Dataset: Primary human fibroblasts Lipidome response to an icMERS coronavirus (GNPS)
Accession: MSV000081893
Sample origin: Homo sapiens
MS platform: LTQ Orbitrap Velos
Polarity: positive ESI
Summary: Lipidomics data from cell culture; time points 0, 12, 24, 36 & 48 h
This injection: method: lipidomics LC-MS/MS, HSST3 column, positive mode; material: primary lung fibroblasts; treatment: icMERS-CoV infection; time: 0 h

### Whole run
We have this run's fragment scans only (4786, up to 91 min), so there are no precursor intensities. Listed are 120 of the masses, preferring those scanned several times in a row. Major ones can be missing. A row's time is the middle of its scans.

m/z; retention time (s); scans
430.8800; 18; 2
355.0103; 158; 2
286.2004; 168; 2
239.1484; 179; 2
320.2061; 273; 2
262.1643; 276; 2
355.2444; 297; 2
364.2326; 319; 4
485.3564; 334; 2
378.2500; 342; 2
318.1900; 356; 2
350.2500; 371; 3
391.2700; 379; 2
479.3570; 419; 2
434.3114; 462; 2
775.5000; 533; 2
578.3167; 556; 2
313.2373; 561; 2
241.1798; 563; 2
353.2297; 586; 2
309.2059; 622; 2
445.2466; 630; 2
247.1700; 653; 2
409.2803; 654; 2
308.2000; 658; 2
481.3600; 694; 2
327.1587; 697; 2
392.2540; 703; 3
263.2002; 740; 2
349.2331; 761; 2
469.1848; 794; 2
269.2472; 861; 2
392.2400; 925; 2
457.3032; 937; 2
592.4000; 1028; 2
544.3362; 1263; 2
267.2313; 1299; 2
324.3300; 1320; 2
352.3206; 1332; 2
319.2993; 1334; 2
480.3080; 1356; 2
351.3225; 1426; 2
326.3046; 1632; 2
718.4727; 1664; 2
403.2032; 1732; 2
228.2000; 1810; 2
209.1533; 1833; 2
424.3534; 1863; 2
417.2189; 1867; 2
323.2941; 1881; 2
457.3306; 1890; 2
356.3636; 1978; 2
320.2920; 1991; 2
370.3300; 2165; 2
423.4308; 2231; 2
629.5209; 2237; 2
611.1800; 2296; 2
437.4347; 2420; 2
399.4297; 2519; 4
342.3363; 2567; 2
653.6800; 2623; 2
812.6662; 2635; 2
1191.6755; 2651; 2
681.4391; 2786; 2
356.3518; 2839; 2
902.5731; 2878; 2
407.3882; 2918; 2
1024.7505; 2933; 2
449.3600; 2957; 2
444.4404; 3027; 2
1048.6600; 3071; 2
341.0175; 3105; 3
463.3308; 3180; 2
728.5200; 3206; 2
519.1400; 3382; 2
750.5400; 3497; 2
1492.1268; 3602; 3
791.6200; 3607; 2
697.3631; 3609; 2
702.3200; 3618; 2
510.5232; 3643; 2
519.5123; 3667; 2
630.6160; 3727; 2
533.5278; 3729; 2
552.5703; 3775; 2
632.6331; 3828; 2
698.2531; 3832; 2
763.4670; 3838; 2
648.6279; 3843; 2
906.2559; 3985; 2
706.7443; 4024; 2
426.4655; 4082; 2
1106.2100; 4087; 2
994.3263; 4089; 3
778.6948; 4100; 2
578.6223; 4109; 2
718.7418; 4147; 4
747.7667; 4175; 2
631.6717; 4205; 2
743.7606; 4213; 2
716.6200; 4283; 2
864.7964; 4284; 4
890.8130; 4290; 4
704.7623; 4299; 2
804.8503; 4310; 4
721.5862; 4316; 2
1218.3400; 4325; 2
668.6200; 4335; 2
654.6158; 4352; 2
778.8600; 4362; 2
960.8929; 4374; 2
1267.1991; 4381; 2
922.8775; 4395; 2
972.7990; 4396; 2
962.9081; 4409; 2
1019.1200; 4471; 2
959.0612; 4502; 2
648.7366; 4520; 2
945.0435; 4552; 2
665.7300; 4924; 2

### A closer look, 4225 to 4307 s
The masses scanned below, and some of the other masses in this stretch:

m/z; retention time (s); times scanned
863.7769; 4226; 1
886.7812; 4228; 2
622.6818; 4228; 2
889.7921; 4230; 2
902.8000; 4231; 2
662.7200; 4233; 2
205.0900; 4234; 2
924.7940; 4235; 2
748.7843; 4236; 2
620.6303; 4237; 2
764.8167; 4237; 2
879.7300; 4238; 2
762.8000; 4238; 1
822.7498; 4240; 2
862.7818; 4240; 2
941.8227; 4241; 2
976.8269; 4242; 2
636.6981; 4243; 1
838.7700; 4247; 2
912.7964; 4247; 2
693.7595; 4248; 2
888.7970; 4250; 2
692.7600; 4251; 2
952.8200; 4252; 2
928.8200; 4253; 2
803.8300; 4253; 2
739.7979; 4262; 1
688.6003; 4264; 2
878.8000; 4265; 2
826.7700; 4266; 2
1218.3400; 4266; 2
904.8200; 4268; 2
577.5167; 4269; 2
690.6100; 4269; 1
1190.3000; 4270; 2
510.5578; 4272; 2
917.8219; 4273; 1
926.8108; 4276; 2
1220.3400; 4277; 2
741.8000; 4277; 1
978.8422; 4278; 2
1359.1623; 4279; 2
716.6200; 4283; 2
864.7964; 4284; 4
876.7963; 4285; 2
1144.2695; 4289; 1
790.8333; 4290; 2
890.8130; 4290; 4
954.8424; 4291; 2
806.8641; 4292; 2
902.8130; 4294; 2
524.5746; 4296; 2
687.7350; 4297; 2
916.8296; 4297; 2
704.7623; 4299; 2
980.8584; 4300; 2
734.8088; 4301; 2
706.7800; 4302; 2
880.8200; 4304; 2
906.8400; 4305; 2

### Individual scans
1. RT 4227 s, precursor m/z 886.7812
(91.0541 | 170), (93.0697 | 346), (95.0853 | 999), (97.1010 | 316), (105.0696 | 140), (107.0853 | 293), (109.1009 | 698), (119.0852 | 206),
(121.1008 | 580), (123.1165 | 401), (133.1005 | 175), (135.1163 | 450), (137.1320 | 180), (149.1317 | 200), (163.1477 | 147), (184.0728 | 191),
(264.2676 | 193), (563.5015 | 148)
Ion formula probably C56H104NO6+.
Annotated peaks:
- 563.5015 = C36H67O4+
- 264.2676 = C18H34N+
- 163.1477 = C12H19+
- 149.1317 = C11H17+
- 137.1320 = C10H17+
- 135.1163 = C10H15+
- 133.1005 = C10H13+
- 123.1165 = C9H15+
- 121.1008 = C9H13+
- 119.0852 = C9H11+
- 109.1009 = C8H13+
- 107.0853 = C8H11+
- 105.0696 = C8H9+
- 97.1010 = C7H13+
- 95.0853 = C7H11+
- 93.0697 = C7H9+
- 91.0541 = C7H7+

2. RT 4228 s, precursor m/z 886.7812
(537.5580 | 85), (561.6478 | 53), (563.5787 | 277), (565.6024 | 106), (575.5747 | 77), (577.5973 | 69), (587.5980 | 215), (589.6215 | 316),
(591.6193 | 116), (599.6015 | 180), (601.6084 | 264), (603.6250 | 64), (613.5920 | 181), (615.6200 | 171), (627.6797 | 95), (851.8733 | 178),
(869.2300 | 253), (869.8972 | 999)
Ion formula probably C56H104NO6+.

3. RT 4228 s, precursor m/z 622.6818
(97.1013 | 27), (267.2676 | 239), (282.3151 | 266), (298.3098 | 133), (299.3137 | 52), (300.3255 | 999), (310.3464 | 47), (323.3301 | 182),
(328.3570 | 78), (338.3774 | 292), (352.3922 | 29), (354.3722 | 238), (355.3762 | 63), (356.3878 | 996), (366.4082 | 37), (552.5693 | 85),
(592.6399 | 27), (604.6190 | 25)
Formula candidates: C42H88NO+, score 0.47.

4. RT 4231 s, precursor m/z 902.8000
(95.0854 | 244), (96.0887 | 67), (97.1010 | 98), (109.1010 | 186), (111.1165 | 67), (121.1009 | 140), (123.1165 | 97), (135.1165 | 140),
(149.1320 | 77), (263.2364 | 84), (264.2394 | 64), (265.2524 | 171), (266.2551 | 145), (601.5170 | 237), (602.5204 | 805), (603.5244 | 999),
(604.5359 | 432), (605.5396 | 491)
Low-mass fragments fit 149.1320 C11H17+, 135.1165 C10H15+, 123.1165 C9H15+, 121.1009 C9H13+, 111.1165 C8H15+, 109.1010 C8H13+, 97.1010 C7H13+, 95.0854 C7H11+.

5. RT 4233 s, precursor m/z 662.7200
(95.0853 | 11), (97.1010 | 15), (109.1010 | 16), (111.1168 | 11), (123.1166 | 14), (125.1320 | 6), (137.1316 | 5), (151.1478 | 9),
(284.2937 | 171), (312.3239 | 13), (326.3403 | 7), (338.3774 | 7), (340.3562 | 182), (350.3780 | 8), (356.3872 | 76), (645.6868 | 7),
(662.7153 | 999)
Ion formula probably C45H92NO+. Estimated probability 0.67.
Ranked candidates for C45H91NO [M+H]+:
- 17% CCCCCCCCCCCCCCCCCCCCCCCNC(=O)CCCCCCCCCCCCCCCCCCCCC (in silico)
- 83% other
Annotated peaks:
- 662.7153 = precursor
- 356.3872 = C23H50NO+
- 350.3780 = C24H48N+
- 340.3562 = C22H46NO+
- 312.3239 = C20H42NO+
- 284.2937 = C18H38NO+
- 151.1478 = C11H19+
- 123.1166 = C9H15+
- 111.1168 = C8H15+
- 109.1010 = C8H13+
- 97.1010 = C7H13+
- 95.0853 = C7H11+

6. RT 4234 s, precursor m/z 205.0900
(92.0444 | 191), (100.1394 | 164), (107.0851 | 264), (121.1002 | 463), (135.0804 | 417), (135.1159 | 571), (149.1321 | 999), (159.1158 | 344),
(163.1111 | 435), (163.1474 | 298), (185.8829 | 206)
Unassigned.

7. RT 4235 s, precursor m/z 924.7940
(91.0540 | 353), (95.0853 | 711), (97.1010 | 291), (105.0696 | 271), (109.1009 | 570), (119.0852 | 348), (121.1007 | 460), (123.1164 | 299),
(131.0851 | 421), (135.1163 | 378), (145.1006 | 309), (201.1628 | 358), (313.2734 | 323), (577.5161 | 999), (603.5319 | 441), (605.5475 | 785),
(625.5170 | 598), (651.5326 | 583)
Level 3: TG 56:6 | C59H102O6 | [M+NH4]+. Only the total of carbons and double bonds is known.
Annotated peaks:
- 651.5326 = C43H71O4+
- 625.5170 = C41H69O4+
- 605.5475 = C39H73O4+
- 603.5319 = C39H71O4+
- 577.5161 = C37H69O4+
- 313.2734 = C19H37O3+
- 201.1628 = C15H21+
- 145.1006 = C11H13+
- 135.1163 = C10H15+
- 131.0851 = C10H11+
- 123.1164 = C9H15+
- 121.1007 = C9H13+
- 119.0852 = C9H11+
- 109.1009 = C8H13+
- 105.0696 = C8H9+
- 97.1010 = C7H13+
- 95.0853 = C7H11+
- 91.0540 = C7H7+

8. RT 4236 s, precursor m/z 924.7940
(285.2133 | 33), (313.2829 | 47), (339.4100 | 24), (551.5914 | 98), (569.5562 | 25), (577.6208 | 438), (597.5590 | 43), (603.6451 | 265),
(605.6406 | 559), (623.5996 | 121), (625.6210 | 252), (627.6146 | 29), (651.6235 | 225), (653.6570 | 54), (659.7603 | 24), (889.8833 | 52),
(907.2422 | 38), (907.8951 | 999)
Ion formula probably C59H106NO6+. This scan alone may not settle the call.

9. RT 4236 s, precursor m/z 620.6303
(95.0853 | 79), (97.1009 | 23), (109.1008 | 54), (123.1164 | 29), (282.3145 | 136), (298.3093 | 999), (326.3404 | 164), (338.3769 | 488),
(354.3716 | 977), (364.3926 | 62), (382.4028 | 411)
Ion formula C41H82NO2+; adduct and structure open. Estimated probability 0.97.
Annotated peaks:
- 382.4028 = C25H52NO+
- 364.3926 = C25H50N+
- 354.3716 = C23H48NO+
- 338.3769 = C23H48N+
- 326.3404 = C21H44NO+
- 298.3093 = C19H40NO+
- 282.3145 = C19H40N+
- 109.1008 = C8H13+
- 95.0853 = C7H11+

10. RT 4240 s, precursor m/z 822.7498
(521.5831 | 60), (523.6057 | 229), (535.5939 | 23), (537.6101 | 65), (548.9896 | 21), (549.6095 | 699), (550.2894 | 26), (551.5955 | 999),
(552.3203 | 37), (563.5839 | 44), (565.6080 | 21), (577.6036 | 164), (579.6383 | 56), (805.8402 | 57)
Ion formula probably C51H100NO6+. This scan alone may not settle the call.

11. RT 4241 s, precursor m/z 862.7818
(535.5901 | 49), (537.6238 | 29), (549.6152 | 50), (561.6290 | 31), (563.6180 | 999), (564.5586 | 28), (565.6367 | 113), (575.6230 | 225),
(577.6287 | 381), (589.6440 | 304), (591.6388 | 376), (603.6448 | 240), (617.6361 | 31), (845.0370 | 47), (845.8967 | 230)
Ion formula probably C54H104NO6+. This scan alone may not settle the call.

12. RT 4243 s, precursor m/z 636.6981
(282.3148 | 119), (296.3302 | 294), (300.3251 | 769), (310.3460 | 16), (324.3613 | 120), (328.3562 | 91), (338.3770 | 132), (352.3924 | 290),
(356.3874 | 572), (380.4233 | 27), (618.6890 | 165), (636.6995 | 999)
Ion formula probably C43H90NO+. Estimated probability 0.66.
Annotated peaks:
- 636.6995 = precursor
- 618.6890 = C43H88N+ (H2O lost)
- 356.3874 = C23H50NO+
- 352.3924 = C24H50N+
- 338.3770 = C23H48N+
- 328.3562 = C21H46NO+
- 324.3613 = C22H46N+
- 300.3251 = C19H42NO+
- 296.3302 = C20H42N+
- 282.3148 = C19H40N+

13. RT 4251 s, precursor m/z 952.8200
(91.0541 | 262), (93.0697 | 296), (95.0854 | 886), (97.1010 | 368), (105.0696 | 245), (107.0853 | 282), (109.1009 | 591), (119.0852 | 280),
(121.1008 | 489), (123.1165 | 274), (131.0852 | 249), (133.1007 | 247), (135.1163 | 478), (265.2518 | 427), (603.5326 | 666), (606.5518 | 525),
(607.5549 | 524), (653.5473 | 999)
Low-mass fragments fit 135.1163 C10H15+, 133.1007 C10H13+, 131.0852 C10H11+, 123.1165 C9H15+, 121.1008 C9H13+, 119.0852 C9H11+, 109.1009 C8H13+, 107.0853 C8H11+, 105.0696 C8H9+, 97.1010 C7H13+, 95.0854 C7H11+, 93.0697 C7H9+, 91.0541 C7H7+. Often a marker: 91.0541 (benzyl or tropylium); isomers are possible.

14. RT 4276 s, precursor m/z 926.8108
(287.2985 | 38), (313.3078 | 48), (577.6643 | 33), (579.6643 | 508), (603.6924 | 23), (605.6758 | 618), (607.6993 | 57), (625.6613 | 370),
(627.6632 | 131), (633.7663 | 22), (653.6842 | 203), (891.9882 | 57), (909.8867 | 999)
Ion formula probably C59H108NO6+.

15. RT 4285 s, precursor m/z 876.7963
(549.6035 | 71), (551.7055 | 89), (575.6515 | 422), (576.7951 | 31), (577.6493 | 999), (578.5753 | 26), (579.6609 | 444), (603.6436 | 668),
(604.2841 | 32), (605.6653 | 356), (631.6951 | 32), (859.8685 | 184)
Ion formula C55H106NO6+; adduct and structure open. Estimated probability 0.97. Class: Glycerolipids. This scan alone may not settle the call.
Annotated peaks:
- 603.6436 = C42H83O+
- 575.6515 = C41H83+

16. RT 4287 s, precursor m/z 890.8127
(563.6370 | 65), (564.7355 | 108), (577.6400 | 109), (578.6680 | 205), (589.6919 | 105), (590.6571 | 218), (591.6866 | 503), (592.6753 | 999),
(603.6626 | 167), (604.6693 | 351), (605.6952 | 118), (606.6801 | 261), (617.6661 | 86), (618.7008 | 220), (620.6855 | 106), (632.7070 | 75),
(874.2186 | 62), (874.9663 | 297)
Ion formula probably C56H108NO6+. Estimated probability 0.80.
Annotated peaks:
- 632.7070 = C44H90N+
- 605.6952 = C43H89+
- 604.6693 = C42H86N+
- 592.6753 = C41H86N+
- 590.6571 = C41H84N+

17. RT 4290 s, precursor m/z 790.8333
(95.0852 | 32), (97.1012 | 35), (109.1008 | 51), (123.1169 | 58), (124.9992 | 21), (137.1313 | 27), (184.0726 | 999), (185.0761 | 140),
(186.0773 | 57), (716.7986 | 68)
Low-mass fragments fit 123.1169 C9H15+, 109.1008 C8H13+.

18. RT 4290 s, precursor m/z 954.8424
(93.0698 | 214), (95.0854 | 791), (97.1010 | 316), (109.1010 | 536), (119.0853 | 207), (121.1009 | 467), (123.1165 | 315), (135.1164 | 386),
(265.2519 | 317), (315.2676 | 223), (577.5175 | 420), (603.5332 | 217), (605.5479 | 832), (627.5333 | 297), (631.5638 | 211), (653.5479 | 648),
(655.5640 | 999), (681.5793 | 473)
triacylglycerol; TG 58:5; C61H108O6; [M+NH4]+. Only the total of carbons and double bonds is known.
Annotated peaks:
- 681.5793 = C45H77O4+
- 655.5640 = C43H75O4+
- 653.5479 = C43H73O4+
- 631.5638 = C41H75O4+
- 627.5333 = C41H71O4+
- 605.5479 = C39H73O4+
- 603.5332 = C39H71O4+
- 577.5175 = C37H69O4+
- 315.2676 = C22H35O+
- 265.2519 = C18H33O+
- 135.1164 = C10H15+
- 123.1165 = C9H15+
- 121.1009 = C9H13+
- 119.0853 = C9H11+
- 109.1010 = C8H13+
- 97.1010 = C7H13+
- 95.0854 = C7H11+
- 93.0698 = C7H9+

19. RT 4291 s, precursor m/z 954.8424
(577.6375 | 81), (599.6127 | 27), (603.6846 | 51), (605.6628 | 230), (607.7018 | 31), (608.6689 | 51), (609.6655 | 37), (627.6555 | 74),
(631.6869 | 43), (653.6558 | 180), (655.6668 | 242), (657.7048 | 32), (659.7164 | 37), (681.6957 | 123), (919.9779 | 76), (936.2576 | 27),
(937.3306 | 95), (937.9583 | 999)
Ion formula probably C61H112NO6+. Some main peaks are unassigned, so the spectrum may be mixed.

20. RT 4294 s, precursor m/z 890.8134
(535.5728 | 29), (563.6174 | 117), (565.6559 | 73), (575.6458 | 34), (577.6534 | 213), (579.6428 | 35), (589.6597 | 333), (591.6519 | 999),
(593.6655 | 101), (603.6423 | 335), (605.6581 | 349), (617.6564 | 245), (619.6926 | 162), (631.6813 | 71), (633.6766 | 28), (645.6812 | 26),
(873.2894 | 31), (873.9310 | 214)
Ion formula probably C56H108NO6+. Estimated probability 0.65.
Annotated peaks:
- 617.6564 = C43H85O+
- 605.6581 = C42H85O+
- 603.6423 = C42H83O+
- 589.6597 = C42H85+

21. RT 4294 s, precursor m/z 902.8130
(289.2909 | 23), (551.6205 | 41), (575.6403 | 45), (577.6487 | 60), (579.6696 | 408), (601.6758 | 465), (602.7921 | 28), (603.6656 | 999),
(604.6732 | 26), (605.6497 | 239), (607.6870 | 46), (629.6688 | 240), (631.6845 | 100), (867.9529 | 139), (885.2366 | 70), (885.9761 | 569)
Ion formula C57H108NO6+; adduct and structure open.

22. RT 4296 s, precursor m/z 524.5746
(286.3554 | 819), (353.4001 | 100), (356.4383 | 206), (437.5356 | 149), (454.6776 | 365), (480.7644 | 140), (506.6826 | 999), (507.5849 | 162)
Ion formula probably C35H74NO+. This scan alone may not settle the call.

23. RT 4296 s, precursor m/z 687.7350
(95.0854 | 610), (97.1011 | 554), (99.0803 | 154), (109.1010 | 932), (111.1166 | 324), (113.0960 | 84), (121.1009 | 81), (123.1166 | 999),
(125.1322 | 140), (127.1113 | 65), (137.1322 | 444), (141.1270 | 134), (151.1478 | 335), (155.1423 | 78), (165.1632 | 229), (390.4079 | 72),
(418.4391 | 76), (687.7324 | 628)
Formula candidates: C48H95O+, score 0.27. Low-mass fragments fit 151.1478 C11H19+, 137.1322 C10H17+, 125.1322 C9H17+, 123.1166 C9H15+, 121.1009 C9H13+, 111.1166 C8H15+, 109.1010 C8H13+, 97.1011 C7H13+, 95.0854 C7H11+.

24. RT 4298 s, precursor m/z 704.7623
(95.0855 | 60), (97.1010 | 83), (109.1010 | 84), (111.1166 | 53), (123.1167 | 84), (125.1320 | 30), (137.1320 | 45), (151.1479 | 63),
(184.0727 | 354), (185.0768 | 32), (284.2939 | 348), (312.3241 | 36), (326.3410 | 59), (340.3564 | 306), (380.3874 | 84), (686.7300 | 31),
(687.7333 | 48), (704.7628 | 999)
Precursor loses NH3 to 687.7333. Low-mass fragments fit 151.1479 C11H19+, 137.1320 C10H17+, 125.1320 C9H17+, 123.1167 C9H15+, 111.1166 C8H15+, 109.1010 C8H13+, 97.1010 C7H13+, 95.0855 C7H11+.

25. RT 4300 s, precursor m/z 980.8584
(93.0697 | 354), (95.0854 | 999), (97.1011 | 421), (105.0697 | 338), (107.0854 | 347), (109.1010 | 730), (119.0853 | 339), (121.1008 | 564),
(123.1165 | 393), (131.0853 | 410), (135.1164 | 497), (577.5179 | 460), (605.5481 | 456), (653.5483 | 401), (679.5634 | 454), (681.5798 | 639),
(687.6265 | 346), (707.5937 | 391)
Level 3: TG 60:6 | C63H110O6 | [M+NH4]+. Only the total of carbons and double bonds is known.
Annotated peaks:
- 707.5937 = C47H79O4+
- 687.6265 = C45H83O4+
- 681.5798 = C45H77O4+
- 679.5634 = C45H75O4+
- 653.5483 = C43H73O4+
- 605.5481 = C39H73O4+
- 577.5179 = C37H69O4+
- 135.1164 = C10H15+
- 131.0853 = C10H11+
- 123.1165 = C9H15+
- 121.1008 = C9H13+
- 119.0853 = C9H11+
- 109.1010 = C8H13+
- 107.0854 = C8H11+
- 105.0697 = C8H9+
- 97.1011 = C7H13+
- 95.0854 = C7H11+
- 93.0697 = C7H9+

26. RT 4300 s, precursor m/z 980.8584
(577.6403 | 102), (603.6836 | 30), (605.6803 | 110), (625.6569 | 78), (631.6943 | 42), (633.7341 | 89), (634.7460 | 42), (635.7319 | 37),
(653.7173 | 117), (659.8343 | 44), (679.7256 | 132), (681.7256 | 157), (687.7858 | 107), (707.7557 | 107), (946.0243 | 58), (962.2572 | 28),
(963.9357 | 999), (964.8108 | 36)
Ion formula probably C63H114NO6+. Some main peaks are unassigned, so the spectrum may be mixed.

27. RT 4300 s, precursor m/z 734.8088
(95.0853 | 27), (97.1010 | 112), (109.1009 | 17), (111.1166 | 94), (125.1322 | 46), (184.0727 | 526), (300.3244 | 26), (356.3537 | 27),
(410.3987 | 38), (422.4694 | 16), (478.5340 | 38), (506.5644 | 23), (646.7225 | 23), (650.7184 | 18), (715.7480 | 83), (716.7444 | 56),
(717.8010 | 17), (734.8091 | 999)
Low-mass fragments fit 125.1322 C9H17+, 111.1166 C8H15+, 97.1010 C7H13+, 95.0853 C7H11+.

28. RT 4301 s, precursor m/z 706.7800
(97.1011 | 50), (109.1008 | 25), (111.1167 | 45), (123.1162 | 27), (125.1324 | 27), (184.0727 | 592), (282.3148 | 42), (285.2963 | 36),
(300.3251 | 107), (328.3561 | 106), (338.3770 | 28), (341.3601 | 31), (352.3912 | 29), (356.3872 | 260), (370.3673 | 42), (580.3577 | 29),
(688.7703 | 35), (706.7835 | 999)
Low-mass fragments fit 111.1167 C8H15+, 97.1011 C7H13+.

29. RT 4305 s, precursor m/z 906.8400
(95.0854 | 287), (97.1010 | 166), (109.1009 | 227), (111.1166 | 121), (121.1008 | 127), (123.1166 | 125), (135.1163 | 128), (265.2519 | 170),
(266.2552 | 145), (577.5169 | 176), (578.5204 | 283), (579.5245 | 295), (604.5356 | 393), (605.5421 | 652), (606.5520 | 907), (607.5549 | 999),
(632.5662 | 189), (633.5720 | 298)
Ion formula probably C57H112NO6+. Estimated probability 0.89. Class: Glycerolipids.
Annotated peaks:
- 577.5169 = C37H69O4+
- 265.2519 = C18H33O+
- 135.1163 = C10H15+
- 123.1166 = C9H15+
- 121.1008 = C9H13+
- 111.1166 = C8H15+
- 109.1009 = C8H13+
- 97.1010 = C7H13+
- 95.0854 = C7H11+

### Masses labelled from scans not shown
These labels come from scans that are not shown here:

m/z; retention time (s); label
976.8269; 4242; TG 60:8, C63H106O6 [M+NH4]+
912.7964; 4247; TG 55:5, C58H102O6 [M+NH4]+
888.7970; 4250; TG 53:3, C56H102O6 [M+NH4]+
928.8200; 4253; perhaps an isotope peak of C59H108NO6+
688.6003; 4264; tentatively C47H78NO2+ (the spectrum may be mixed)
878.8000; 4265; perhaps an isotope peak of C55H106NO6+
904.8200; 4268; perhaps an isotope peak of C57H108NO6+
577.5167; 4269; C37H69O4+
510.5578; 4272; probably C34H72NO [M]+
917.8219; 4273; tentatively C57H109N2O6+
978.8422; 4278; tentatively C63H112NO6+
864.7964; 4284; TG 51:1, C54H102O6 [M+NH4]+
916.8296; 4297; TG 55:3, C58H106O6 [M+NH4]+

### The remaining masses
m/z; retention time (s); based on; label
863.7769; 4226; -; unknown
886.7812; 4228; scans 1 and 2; tentatively C56H104NO6+
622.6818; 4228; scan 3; unknown
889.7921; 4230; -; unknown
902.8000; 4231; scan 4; unknown
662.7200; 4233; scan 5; tentatively C45H92NO+
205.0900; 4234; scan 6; unknown
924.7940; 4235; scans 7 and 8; TG 56:6, C59H102O6 [M+NH4]+
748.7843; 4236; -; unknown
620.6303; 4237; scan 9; C41H82NO2+
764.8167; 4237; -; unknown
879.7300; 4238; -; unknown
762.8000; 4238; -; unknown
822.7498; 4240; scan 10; tentatively C51H100NO6+
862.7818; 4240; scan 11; tentatively C54H104NO6+
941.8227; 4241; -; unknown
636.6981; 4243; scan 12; tentatively C43H90NO+
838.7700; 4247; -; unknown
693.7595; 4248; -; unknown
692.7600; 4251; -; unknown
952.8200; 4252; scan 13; unknown
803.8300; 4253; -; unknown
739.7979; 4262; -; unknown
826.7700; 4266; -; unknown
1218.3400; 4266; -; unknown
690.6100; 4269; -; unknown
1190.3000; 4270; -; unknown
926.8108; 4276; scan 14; tentatively C59H108NO6+
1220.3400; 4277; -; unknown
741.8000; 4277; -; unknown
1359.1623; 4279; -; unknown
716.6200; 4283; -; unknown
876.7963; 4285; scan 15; probably C55H106NO6+
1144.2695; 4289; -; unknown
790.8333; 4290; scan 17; unknown
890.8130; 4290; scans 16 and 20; tentatively C56H108NO6+
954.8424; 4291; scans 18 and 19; TG 58:5, C61H108O6 [M+NH4]+
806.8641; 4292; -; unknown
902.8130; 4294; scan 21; probably C57H108NO6+
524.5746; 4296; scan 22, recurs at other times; tentatively C35H74NO+ (perhaps background, or a peak's tail)
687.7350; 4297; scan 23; unknown
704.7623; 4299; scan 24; unknown
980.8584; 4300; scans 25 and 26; TG 60:6, C63H110O6 [M+NH4]+
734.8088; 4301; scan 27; unknown
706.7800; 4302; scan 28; unknown
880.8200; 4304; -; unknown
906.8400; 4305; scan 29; tentatively C57H112NO6+